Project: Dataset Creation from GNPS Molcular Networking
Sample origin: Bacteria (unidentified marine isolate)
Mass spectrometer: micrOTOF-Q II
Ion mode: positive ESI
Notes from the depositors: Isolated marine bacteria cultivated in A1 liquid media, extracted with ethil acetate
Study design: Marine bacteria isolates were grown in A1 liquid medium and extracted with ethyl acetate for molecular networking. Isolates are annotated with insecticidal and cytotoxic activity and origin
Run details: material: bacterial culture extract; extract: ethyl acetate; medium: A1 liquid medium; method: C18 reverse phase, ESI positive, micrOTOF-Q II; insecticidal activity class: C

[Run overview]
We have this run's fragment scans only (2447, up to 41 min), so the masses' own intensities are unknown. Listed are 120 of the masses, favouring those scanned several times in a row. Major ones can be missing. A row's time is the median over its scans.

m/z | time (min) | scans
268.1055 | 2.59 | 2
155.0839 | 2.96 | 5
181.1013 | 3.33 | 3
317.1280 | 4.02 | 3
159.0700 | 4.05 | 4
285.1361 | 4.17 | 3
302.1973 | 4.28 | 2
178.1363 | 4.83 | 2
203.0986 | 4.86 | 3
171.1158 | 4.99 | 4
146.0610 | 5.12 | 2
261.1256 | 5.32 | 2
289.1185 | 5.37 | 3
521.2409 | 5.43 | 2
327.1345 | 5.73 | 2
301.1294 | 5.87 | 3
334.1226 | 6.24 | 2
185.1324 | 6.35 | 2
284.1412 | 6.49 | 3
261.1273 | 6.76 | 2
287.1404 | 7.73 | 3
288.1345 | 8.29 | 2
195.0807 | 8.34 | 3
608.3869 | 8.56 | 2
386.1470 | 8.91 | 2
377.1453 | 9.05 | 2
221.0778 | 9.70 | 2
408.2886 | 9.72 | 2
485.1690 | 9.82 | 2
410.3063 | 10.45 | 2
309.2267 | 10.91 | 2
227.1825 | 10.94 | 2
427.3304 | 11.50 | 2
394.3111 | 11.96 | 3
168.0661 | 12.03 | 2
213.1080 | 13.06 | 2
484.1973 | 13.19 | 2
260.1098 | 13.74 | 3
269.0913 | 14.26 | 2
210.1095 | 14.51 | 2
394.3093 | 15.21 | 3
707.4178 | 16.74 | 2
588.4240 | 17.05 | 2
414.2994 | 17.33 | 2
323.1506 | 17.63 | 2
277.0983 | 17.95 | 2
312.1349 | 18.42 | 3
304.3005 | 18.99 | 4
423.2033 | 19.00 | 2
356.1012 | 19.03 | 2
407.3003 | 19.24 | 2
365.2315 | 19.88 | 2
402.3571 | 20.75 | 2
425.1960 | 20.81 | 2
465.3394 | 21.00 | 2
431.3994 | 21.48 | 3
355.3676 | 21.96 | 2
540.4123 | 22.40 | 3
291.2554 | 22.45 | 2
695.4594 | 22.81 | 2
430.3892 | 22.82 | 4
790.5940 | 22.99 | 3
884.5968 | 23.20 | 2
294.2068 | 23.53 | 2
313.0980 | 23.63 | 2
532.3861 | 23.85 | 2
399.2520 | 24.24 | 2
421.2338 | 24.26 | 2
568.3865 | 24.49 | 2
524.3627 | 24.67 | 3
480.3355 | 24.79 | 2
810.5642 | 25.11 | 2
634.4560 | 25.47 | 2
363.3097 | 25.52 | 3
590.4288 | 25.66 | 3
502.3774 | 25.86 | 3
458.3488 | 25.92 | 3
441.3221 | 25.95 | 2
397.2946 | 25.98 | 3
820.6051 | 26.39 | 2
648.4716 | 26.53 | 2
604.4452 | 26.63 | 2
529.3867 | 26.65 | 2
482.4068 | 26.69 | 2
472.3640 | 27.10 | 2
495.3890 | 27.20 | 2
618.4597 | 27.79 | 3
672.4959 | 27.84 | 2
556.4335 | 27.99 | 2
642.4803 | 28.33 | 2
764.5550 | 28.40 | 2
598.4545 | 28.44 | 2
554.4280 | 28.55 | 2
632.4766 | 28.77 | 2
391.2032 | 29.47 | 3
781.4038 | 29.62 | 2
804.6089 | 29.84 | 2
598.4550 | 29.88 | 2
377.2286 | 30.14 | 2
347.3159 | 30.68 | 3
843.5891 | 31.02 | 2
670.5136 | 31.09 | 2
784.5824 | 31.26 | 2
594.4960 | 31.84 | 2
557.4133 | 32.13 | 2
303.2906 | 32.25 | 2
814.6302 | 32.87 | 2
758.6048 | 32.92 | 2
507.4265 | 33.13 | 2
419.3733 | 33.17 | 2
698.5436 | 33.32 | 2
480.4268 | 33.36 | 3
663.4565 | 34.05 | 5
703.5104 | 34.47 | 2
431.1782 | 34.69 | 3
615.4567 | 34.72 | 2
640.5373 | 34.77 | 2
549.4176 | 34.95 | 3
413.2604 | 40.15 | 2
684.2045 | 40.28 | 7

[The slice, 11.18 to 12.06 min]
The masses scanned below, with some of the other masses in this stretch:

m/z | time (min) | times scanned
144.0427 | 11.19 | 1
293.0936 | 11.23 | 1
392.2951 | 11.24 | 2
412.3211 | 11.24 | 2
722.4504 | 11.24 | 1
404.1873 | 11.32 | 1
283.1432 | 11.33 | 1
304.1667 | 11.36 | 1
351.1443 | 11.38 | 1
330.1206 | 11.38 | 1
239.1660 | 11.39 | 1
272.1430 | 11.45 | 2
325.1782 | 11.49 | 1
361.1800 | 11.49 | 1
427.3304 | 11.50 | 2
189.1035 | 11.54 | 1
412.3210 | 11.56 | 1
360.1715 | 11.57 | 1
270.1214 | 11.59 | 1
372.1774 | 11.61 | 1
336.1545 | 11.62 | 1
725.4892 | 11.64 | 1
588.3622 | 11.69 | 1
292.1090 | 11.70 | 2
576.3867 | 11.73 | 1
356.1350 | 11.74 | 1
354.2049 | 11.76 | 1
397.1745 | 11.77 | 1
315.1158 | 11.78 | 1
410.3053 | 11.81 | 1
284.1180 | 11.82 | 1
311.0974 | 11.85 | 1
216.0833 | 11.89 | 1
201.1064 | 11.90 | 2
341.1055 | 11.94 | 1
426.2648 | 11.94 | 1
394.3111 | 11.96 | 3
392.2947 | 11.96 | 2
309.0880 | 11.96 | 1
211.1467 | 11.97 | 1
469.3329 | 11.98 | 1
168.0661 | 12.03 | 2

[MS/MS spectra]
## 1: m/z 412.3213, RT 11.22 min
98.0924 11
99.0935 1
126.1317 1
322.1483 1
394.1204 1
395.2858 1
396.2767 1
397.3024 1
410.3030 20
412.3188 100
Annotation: Composition C27H42NO2+; not identified further.

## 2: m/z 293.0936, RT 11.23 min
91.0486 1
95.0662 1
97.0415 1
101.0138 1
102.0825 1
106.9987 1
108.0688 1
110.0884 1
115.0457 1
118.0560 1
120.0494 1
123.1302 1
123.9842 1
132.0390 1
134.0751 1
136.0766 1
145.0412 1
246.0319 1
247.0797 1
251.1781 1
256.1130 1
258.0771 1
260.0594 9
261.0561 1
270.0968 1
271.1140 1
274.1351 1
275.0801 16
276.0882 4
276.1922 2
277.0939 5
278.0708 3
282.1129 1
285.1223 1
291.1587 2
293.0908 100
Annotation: Neutral losses: H2O to 275.0801. Candidate ion formulas, none certain: C17H13N2O3+, score 0.45. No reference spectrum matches.

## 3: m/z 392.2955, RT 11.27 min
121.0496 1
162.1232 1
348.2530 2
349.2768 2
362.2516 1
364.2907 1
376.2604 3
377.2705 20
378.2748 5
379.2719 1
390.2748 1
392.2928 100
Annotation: Ion formula probably C27H38NO+. Another ion of the same compound would help confirm this.
Fragment ions: 376.2604 = C26H34NO+ | 392.2928 = precursor

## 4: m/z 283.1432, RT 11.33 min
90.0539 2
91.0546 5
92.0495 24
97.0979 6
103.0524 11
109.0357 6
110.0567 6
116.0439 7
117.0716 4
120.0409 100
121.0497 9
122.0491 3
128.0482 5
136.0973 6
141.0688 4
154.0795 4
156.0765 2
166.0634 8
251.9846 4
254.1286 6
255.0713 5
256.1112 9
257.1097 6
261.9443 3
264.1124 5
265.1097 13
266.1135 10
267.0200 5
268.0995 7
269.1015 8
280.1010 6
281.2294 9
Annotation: Candidate ion formulas, none certain: C12H19N4O4+, score 0.10. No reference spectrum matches.

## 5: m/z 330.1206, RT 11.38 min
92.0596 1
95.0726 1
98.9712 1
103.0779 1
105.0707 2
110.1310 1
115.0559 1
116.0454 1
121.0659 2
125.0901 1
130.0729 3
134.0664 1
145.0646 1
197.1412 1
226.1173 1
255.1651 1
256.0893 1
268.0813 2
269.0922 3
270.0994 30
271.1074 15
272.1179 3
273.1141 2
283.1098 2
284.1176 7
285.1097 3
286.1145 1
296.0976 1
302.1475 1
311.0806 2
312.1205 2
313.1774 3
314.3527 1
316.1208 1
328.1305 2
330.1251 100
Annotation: Neutral losses: C2H4O2 to 270.0994. Candidate ion formulas, none certain: C14H21ClN3O4+, score 0.09. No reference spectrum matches.

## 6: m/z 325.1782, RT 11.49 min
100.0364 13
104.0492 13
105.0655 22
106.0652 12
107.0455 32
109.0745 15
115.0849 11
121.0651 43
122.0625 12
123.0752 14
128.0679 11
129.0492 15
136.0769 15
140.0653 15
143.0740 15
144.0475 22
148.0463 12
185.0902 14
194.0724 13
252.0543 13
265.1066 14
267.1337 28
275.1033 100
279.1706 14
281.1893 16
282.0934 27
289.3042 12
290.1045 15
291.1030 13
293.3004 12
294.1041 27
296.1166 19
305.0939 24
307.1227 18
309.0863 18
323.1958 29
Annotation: Neutral losses: CO2 to 281.1893, CH2O2 to 279.1706. By mass alone: 115.0849 C5H11N2O+. Formula: undetermined. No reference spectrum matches.

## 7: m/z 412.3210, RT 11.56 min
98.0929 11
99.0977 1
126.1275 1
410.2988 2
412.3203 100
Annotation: Composition C27H42NO2+; not identified further.

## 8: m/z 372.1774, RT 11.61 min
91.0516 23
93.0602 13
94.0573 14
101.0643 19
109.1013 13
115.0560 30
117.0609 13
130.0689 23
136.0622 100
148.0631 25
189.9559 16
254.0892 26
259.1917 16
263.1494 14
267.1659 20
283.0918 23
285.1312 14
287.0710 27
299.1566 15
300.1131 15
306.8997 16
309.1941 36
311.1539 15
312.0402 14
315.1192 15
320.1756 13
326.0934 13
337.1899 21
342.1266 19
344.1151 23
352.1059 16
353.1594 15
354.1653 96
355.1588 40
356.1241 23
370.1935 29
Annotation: Neutral losses: H2O to 354.1653. By mass alone: 109.1013 C8H13+. Formula: undetermined. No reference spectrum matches.

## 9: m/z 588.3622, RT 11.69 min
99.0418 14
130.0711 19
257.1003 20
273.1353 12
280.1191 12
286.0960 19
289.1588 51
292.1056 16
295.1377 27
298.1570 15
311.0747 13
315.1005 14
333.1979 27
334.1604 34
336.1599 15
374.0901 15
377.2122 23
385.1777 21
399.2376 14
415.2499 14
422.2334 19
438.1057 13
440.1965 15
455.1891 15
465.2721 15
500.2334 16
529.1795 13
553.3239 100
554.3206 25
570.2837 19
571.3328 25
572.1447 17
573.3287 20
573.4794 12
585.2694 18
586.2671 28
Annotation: Neutral losses: NH3 to 571.3328, H2O + NH3 to 553.3239. Formula: undetermined. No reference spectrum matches.

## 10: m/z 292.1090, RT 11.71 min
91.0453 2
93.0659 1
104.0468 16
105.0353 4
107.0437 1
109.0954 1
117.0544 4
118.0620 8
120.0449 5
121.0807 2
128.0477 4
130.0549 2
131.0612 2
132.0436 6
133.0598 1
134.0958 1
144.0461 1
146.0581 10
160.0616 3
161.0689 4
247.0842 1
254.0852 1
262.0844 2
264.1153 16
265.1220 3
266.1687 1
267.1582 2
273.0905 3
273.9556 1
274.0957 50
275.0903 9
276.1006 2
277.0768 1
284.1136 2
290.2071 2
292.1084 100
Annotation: Likely formula C17H13N3O2 ([M+H]+, ion C17H14N3O2+). This scan alone may not settle the call.
Fragment ions: 120.0449 = C7H6NO+ | 128.0477 = C9H6N+ | 131.0612 = C8H7N2+ | 132.0436 = C8H6NO+ | 146.0581 = C9H8NO+ | 161.0689 = C9H9N2O+ | 274.0957 = C17H12N3O+ | 292.1084 = precursor

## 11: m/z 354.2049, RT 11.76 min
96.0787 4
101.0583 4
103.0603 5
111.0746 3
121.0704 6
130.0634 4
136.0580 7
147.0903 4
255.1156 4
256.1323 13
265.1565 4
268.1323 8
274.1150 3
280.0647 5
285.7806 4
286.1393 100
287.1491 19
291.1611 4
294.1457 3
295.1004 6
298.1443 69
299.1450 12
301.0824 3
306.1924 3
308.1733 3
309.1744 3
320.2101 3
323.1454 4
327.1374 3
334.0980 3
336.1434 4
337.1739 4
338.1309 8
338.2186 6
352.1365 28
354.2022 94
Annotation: Neutral losses: C5H8 to 286.1393. Candidate ion formulas, none certain: C22H28NO3+, score 0.53. Top candidate: [M+H]+ of C22H27NO3. Under C22H28NO3+: fragments: 298.1443 C18H20NO3+, 286.1393 C17H20NO3+, 268.1323 C17H18NO2+, 256.1323 C16H18NO2+, 255.1156 C20H15+, 130.0634 C9H8N+, 101.0583 C5H9O2+, 96.0787 C6H10N+. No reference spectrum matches.

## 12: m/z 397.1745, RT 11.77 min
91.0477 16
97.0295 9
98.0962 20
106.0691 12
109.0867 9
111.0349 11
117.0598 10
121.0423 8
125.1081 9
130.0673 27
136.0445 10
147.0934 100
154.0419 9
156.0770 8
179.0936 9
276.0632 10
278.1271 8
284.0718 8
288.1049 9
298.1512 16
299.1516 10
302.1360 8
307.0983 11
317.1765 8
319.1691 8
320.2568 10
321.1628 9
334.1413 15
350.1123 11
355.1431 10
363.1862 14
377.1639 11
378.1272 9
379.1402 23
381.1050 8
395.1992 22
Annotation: Neutral losses: HF to 377.1639, H2S to 363.1862. By mass alone: 125.1081 C7H13N2+, 98.0962 C6H12N+, 97.0295 C5H5O2+. Formula: undetermined. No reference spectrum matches.

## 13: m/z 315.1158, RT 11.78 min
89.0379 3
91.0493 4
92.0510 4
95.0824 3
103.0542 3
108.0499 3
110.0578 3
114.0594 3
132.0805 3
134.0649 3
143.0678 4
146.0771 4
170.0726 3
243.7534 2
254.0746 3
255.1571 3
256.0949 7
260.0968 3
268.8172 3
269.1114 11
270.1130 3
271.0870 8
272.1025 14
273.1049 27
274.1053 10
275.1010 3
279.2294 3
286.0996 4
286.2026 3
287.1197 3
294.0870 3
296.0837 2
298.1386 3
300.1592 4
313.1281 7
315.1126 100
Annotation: Neutral losses: CO to 287.1197, C2H2O to 273.1049, CH2O2 to 269.1114. Formula: undetermined. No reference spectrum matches.

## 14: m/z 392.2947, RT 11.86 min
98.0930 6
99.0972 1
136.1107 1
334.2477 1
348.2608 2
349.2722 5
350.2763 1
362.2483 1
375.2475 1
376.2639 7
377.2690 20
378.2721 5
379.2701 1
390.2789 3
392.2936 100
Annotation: Composition C27H38NO+; not identified further. Another ion of the same compound would help confirm this.
Fragment ions: 376.2639 = C26H34NO+ | 392.2936 = precursor

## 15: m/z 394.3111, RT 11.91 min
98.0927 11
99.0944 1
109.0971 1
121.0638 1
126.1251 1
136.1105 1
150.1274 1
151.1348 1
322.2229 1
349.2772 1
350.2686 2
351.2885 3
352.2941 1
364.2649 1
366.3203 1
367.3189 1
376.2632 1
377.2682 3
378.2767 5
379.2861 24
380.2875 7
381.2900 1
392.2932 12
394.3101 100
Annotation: Ion formula probably C27H40NO+.

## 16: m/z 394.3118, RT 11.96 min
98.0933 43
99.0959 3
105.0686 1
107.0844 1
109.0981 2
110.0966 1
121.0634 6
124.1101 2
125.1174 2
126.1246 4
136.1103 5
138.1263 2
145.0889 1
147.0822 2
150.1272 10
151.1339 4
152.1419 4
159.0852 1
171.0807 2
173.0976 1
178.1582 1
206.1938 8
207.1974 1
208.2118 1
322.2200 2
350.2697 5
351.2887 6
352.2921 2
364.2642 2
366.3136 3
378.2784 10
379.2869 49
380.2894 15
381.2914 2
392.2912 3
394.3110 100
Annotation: Ion formula probably C27H40NO+.
Fragment ions: 121.0634 = C8H9O+ | 136.1103 = C9H14N+ | 150.1272 = C10H16N+ | 152.1419 = C10H18N+ | 364.2642 = C25H34NO+ | 366.3136 = C26H40N+ | 378.2784 = C26H36NO+ | 394.3110 = precursor
Chance of each structure for C27H39NO [M+H]+: CC1CCC2C(C)C3C(CC4C5CCC6=CC(=O)C=CC6(C)C5CCC43C)N2C1 (in silico) (16%) | not listed (84%)

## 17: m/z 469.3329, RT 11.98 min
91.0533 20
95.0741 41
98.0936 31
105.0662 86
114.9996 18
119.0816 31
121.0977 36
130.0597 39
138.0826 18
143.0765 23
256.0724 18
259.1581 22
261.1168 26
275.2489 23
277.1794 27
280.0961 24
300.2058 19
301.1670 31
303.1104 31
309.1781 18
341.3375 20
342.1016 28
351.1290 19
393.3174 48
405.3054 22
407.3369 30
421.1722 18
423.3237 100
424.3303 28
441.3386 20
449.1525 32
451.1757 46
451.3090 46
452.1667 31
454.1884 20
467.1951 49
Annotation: Ion formula probably C30H45O4+. The call may need more than this one scan. Much of the strong signal is not assigned to this ion.

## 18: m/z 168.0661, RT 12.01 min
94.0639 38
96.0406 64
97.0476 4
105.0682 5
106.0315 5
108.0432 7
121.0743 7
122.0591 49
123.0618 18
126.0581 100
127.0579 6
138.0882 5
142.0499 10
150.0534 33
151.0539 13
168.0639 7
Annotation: Ion formula probably C8H10NO3+. Much of the strong signal is not assigned to this ion.

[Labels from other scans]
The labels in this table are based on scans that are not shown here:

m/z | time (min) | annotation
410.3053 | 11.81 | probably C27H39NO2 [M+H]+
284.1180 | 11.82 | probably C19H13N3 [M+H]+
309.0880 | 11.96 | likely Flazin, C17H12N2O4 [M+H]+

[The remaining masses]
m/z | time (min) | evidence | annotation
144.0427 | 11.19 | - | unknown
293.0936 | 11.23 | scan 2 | unknown
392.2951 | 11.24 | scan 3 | tentatively C27H38NO+
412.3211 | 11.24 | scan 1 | probably C27H42NO2+
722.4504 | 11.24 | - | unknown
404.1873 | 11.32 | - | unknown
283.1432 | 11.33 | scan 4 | unknown
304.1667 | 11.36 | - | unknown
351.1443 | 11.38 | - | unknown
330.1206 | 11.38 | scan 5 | unknown
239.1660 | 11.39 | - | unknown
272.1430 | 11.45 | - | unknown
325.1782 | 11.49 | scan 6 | unknown
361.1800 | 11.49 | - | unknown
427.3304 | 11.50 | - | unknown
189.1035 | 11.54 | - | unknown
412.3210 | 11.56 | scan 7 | probably C27H42NO2+
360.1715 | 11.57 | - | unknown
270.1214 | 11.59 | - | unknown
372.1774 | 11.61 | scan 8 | unknown
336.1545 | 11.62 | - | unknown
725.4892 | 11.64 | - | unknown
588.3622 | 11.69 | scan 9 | unknown
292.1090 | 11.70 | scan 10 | probably C17H13N3O2 [M+H]+
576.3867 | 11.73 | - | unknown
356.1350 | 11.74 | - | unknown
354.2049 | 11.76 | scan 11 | unknown
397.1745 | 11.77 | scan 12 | unknown
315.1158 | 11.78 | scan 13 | unknown
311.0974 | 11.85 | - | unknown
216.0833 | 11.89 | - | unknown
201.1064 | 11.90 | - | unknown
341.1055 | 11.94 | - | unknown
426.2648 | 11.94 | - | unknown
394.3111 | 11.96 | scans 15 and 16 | tentatively C27H40NO+
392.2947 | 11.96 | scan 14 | probably C27H38NO+
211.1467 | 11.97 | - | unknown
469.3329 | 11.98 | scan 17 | tentatively C30H45O4+ (the spectrum may be mixed)
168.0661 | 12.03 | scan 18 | tentatively C8H10NO3+ (the spectrum may be mixed)